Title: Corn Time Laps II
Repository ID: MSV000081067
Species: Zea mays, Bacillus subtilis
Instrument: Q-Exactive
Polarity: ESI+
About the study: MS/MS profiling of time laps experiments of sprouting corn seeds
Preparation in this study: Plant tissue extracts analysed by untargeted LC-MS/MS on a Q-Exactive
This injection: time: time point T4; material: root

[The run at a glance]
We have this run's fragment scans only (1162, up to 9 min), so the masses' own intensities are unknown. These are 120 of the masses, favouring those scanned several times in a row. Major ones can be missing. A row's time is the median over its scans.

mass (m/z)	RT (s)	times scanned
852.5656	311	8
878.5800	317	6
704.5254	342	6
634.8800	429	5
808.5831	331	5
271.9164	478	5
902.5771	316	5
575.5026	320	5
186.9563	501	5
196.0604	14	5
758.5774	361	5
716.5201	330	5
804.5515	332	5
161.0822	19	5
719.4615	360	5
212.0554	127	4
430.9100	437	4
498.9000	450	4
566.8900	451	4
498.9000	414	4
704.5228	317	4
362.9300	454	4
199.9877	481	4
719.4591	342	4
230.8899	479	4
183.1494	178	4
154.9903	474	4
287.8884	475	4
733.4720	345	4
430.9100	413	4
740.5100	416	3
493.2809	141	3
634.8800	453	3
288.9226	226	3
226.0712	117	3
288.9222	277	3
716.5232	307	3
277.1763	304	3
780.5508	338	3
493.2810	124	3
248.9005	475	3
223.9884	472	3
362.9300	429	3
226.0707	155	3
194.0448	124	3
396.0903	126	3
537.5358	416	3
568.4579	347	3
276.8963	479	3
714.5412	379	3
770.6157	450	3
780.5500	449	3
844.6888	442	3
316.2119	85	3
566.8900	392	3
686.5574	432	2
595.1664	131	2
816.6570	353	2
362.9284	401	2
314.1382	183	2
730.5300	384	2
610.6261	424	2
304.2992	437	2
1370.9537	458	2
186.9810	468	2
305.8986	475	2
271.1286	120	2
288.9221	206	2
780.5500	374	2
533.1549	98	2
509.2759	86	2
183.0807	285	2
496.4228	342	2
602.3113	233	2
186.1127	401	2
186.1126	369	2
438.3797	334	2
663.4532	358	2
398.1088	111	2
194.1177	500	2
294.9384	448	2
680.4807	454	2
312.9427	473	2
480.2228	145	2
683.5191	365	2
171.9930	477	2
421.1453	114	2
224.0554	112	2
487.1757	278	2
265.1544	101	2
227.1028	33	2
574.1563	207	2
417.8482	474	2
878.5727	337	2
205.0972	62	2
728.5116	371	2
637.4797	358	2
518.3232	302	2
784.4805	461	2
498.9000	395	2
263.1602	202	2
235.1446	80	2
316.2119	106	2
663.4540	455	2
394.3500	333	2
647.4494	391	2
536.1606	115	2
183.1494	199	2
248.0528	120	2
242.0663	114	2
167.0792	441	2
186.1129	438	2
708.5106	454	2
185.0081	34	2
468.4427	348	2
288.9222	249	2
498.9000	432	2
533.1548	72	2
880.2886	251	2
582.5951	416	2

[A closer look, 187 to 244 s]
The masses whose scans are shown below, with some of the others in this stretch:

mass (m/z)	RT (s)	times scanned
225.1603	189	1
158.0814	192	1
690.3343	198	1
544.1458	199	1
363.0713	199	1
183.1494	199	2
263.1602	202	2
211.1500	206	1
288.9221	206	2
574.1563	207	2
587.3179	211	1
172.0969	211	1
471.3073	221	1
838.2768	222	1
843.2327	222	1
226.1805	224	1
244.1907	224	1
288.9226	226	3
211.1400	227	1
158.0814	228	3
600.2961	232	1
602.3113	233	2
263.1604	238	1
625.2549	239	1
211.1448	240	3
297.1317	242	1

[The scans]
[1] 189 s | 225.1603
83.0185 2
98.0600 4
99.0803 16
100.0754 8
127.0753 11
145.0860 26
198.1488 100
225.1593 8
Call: Neutral losses: HCN to 198.1488. Tentative formulas, best first: C12H21N2O2+, score 0.54. If C12H21N2O2+: peaks explained: 198.1488 C11H20NO2+, 127.0753 C7H11O2+, 100.0754 C5H10NO+, 99.0803 C6H11O+, 98.0600 C5H8NO+. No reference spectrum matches.

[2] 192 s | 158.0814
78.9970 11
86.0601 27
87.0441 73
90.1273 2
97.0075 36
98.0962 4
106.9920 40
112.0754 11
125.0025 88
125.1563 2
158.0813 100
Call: Tentative composition C7H12NO3+.

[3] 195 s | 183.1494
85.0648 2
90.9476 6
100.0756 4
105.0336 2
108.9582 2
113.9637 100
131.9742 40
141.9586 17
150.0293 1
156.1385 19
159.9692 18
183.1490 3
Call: Composition C10H19N2O+; not identified further. A better scan would help confirm this. Some main peaks are unassigned, so the spectrum may be mixed.

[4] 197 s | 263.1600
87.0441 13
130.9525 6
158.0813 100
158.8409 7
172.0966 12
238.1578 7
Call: Tentative composition C11H23N2O5+. (p = 0.80).
Possible structures (probability):
NCCOCCOCCNC(=O)CCCC(=O)O as [M+H]+ (6%)
2-(butanoylamino)-5-ethoxy-5-oxopentanoic acid, CCCC(=O)NC(CCC(=O)OCC)C(=O)O as [M+NH4]+ (6%)
other (88%)
Peak assignments:
m/z 172.0966 C8H14NO3+ (C3H9NO2 lost)
m/z 158.0813 C7H12NO3+
m/z 87.0441 C4H7O2+

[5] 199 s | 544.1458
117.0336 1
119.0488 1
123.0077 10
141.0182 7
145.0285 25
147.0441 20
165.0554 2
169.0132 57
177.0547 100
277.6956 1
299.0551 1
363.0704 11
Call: Likely formula C26H22O12 ([M+NH4]+, ion C26H26NO12+). (p = 0.74).
Peak assignments:
m/z 363.0704 C17H15O9+
m/z 177.0547 C10H9O3+
m/z 169.0132 C7H5O5+
m/z 147.0441 C9H7O2+
m/z 145.0285 C9H5O2+
m/z 141.0182 C6H5O4+

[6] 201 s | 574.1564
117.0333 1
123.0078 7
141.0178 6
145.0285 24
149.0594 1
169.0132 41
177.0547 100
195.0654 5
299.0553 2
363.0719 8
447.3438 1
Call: Tentative composition C27H28NO13+. (p = 0.66).
Peak assignments:
m/z 363.0719 C17H15O9+
m/z 195.0654 C10H11O4+
m/z 177.0547 C10H9O3+
m/z 169.0132 C7H5O5+
m/z 145.0285 C9H5O2+
m/z 141.0178 C6H5O4+

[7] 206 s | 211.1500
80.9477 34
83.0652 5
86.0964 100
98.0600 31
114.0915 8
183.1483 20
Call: No formula scored well. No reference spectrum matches.

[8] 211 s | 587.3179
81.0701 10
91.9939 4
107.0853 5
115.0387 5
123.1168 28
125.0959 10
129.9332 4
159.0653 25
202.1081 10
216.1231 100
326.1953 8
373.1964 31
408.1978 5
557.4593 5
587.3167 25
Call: Low-mass fragments fit 123.1168 C9H15+, 115.0387 C5H7O3+, 81.0701 C6H9+. Tentative formulas, best first: C28H47N2O11+, score 0.34. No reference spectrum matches.

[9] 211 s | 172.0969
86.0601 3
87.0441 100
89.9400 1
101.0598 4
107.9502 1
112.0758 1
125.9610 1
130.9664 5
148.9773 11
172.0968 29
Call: Tentative composition C8H14NO3+. May be an in-source fragment. (p = 0.83).
Peak assignments:
m/z 172.0968 C8H14NO3+ precursor
m/z 87.0441 C4H7O2+ (C4H7NO lost)

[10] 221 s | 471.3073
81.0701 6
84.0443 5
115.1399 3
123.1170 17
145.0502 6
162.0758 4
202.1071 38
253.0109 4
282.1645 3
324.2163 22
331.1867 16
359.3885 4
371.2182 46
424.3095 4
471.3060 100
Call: Tentative composition C24H43N2O7+. (p = 0.78).
Peak assignments:
m/z 471.3060 C24H43N2O7+ precursor
m/z 371.2182 C18H31N2O6+
m/z 331.1867 C15H27N2O6+
m/z 324.2163 C18H30NO4+
m/z 202.1071 C9H16NO4+
m/z 162.0758 C6H12NO4+
m/z 145.0502 C6H9O4+
m/z 123.1170 C9H15+
m/z 84.0443 C4H6NO+
m/z 81.0701 C6H9+

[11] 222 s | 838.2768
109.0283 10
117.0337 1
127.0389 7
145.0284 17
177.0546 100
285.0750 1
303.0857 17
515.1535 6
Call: [M+NH4]+ of C38H44O20: Smiglaside C (Not validated), COc1cc(C=CC(=O)OCC2OC(CO)(OC3OC(COC(C)=O)C(OC(C)=O)C(O)C3OC(C)=O)C(OC(=O)C=Cc3ccc(O)c(OC)c3)C2O)ccc1O, or an isomer much like it. (p = 0.99). Class: Carboxylic acids and derivatives.
Possible structures for C38H44O20 [M+NH4]+ (probability):
Smiglaside C (Not validated), COc1cc(C=CC(=O)OCC2OC(CO)(OC3OC(COC(C)=O)C(OC(C)=O)C(O)C3OC(C)=O)C(OC(=O)C=Cc3ccc(O)c(OC)c3)C2O)ccc1O (35%)
COc1cc(C=CC(=O)OCC2OC(COC(C)=O)(OC3OC(COC(C)=O)C(O)C(O)C3O)C(OC(=O)C=Cc3ccc(O)c(OC)c3)C2OC(C)=O)ccc1O (3%)
other (62%)
Peak assignments:
m/z 515.1535 C26H27O11+
m/z 303.0857 C16H15O6+
m/z 177.0546 C10H9O3+
m/z 145.0284 C9H5O2+
m/z 127.0389 C6H7O3+
m/z 109.0283 C6H5O2+

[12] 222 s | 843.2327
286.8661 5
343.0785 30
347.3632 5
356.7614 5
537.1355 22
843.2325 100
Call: Appears at about the same time as scan 11, and the two masses fit one molecule, C38H44O20, as [M+NH4]+ there and [M+Na]+ here. Tentatively Smiglaside C (Not validated), COc1cc(C=CC(=O)OCC2OC(CO)(OC3OC(COC(C)=O)C(OC(C)=O)C(O)C3OC(C)=O)C(OC(=O)C=Cc3ccc(O)c(OC)c3)C2O)ccc1O or a related isomer (C38H44O20, [M+Na]+). (p = 0.53). Class: Carboxylic acids and derivatives.
Possible structures for C38H44O20 [M+Na]+ (probability):
Smiglaside C (Not validated), COc1cc(C=CC(=O)OCC2OC(CO)(OC3OC(COC(C)=O)C(OC(C)=O)C(O)C3OC(C)=O)C(OC(=O)C=Cc3ccc(O)c(OC)c3)C2O)ccc1O (27%)
COc1cc(C=CC(=O)OCC2OC(COC(C)=O)(OC3OC(COC(C)=O)C(O)C(O)C3OC(C)=O)C(OC(=O)C=Cc3ccc(O)c(OC)c3)C2O)ccc1O (9%)
other (64%)
Peak assignments:
m/z 843.2325 C38H44NaO20+ precursor
m/z 537.1355 C26H26NaO11+
m/z 343.0785 C16H16NaO7+

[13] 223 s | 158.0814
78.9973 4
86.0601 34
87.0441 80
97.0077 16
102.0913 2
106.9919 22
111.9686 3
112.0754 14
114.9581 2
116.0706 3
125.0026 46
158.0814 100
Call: Tentative composition C7H12NO3+. (p = 0.76).
Peak assignments:
m/z 158.0814 C7H12NO3+ precursor
m/z 116.0706 C5H10NO2+ (C2H2O lost)
m/z 112.0754 C6H10NO+ (CH2O2 lost)
m/z 87.0441 C4H7O2+ (C3H5NO lost)
m/z 86.0601 C4H8NO+ (C3H4O2 lost)

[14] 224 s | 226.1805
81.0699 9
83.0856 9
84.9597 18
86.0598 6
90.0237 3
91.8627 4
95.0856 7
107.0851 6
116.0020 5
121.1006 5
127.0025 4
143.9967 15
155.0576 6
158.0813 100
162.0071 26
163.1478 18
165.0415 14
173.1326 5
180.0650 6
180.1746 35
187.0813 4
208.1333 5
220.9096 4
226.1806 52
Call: Composition C13H24NO2+; not identified further. A better scan would help confirm this. Some main peaks are unassigned, so the spectrum may be mixed.

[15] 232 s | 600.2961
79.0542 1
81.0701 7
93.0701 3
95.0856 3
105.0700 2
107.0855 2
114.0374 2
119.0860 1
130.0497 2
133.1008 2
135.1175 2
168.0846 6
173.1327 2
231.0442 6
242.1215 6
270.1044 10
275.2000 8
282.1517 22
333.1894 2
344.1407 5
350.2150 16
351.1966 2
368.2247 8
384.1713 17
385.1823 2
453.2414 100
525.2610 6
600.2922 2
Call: Tentative composition C28H46N3O9S+. A better scan would help confirm this. (p = 0.69).
Peak assignments:
m/z 600.2922 C28H46N3O9S+ precursor
m/z 525.2610 C26H41N2O7S+ (C2H5NO2 lost)
m/z 453.2414 C23H37N2O5S+
m/z 384.1713 C18H28N2O5S+•
m/z 368.2247 C20H34NO3S+
m/z 350.2150 C20H32NO2S+
m/z 282.1517 C15H24NO2S+
m/z 275.2000 C18H27O2+
m/z 242.1215 C12H20NO2S+
m/z 168.0846 C9H14NS+
m/z 81.0701 C6H9+

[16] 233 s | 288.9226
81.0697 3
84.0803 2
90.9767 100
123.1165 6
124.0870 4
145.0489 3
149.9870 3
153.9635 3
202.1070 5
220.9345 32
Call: Reads as inorganic or metal-containing ion. (p = 0.80)

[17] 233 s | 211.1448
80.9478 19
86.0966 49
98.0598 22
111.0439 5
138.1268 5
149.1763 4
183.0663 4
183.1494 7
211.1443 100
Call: Tentatively Cyclo(proline-leucine), CC(C)CC1NC(=O)C2CCCN2C1=O or a related isomer (C11H18N2O2, [M+H]+). (p = 0.52). Class: Carboxylic acids and derivatives.
Possible structures for C11H18N2O2 [M+H]+ (probability):
Cyclo(proline-leucine), CC(C)CC1NC(=O)C2CCCN2C1=O (43%)
other (57%)
Peak assignments:
m/z 211.1443 C11H19N2O2+ precursor
m/z 183.1494 C10H19N2O+ (CO lost)
m/z 138.1268 C9H16N+ (C2H3NO2 lost)
m/z 111.0439 C6H7O2+
m/z 98.0598 C5H8NO+
m/z 86.0966 C5H12N+

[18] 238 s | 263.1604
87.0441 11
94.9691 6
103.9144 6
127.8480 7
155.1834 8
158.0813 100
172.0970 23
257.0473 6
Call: Tentative composition C11H23N2O5+. (p = 0.80).
Possible structures (probability):
NCCOCCOCCNC(=O)CCCC(=O)O as [M+H]+ (6%)
2-(butanoylamino)-5-ethoxy-5-oxopentanoic acid, CCCC(=O)NC(CCC(=O)OCC)C(=O)O as [M+NH4]+ (6%)
other (88%)
Peak assignments:
m/z 172.0970 C8H14NO3+ (C3H9NO2 lost)
m/z 158.0813 C7H12NO3+
m/z 87.0441 C4H7O2+

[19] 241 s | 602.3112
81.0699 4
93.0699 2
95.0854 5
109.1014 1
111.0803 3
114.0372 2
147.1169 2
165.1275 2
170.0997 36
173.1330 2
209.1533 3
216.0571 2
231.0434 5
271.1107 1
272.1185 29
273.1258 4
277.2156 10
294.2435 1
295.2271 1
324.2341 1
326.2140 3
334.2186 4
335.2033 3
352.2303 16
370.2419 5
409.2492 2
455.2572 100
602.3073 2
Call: Tentative composition C28H48N3O9S+. A better scan would help confirm this. (p = 0.71).
Peak assignments:
m/z 602.3073 C28H48N3O9S+ precursor
m/z 455.2572 C23H39N2O5S+
m/z 352.2303 C20H34NO2S+
m/z 334.2186 C20H32NOS+
m/z 277.2156 C18H29O2+
m/z 272.1185 C18H14N3+
m/z 170.0997 C9H16NS+
m/z 95.0854 C7H11+

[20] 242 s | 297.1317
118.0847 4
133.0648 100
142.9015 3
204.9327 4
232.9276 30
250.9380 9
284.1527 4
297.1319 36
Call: Likely formula C15H20O6 ([M+H]+, ion C15H21O6+). A better scan would help confirm this. (p = 0.76).
Peak assignments:
m/z 297.1319 C15H21O6+ precursor
m/z 133.0648 C9H9O+

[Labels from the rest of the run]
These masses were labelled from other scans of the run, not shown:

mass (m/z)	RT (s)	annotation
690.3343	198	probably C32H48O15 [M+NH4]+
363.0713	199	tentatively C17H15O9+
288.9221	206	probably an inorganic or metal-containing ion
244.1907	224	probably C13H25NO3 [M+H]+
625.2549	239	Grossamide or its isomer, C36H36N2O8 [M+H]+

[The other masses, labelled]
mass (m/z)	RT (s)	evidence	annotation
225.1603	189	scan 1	unlabelled
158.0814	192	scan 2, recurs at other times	tentatively C7H12NO3+ (perhaps background, or a peak's tail)
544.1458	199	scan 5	probably C26H22O12 [M+NH4]+
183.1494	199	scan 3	probably C10H19N2O+ (the spectrum may be mixed)
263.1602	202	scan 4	tentatively C11H23N2O5+
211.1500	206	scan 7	unlabelled
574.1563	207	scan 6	tentatively C27H28NO13+
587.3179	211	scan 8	unlabelled
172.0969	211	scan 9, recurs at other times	tentatively C8H14NO3+ (perhaps background, or a peak's tail)
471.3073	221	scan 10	tentatively C24H43N2O7+
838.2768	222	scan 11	Smiglaside C (Not validated) or an isomer, C38H44O20 [M+NH4]+
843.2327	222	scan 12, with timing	probably [M+Na]+ of the molecule that gives 838.2768 (Smiglaside C (Not validated) or an isomer)
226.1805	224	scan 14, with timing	probably [M+H-H2O]+ of the molecule that gives 244.1907 (C13H25NO3)
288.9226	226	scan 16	probably an inorganic or metal-containing ion
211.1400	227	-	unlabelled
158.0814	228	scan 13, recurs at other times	tentatively C7H12NO3+ (perhaps background, or a peak's tail)
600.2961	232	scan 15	tentatively C28H46N3O9S+
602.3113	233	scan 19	tentatively C28H48N3O9S+
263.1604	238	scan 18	tentatively C11H23N2O5+
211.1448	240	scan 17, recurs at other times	tentatively Cyclo(proline-leucine) or an isomer, C11H18N2O2 [M+H]+ (perhaps background, or a peak's tail)
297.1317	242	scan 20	probably C15H20O6 [M+H]+

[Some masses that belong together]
- At 222 s, 2 masses probably come from one molecule, Smiglaside C (Not validated) or an isomer (C38H44O20): 838.2768 [M+NH4]+ and 843.2327 [M+Na]+.
- At 224 s, 2 masses probably come from one molecule, C13H25NO3: 244.1907 [M+H]+ and 226.1805 [M+H-H2O]+.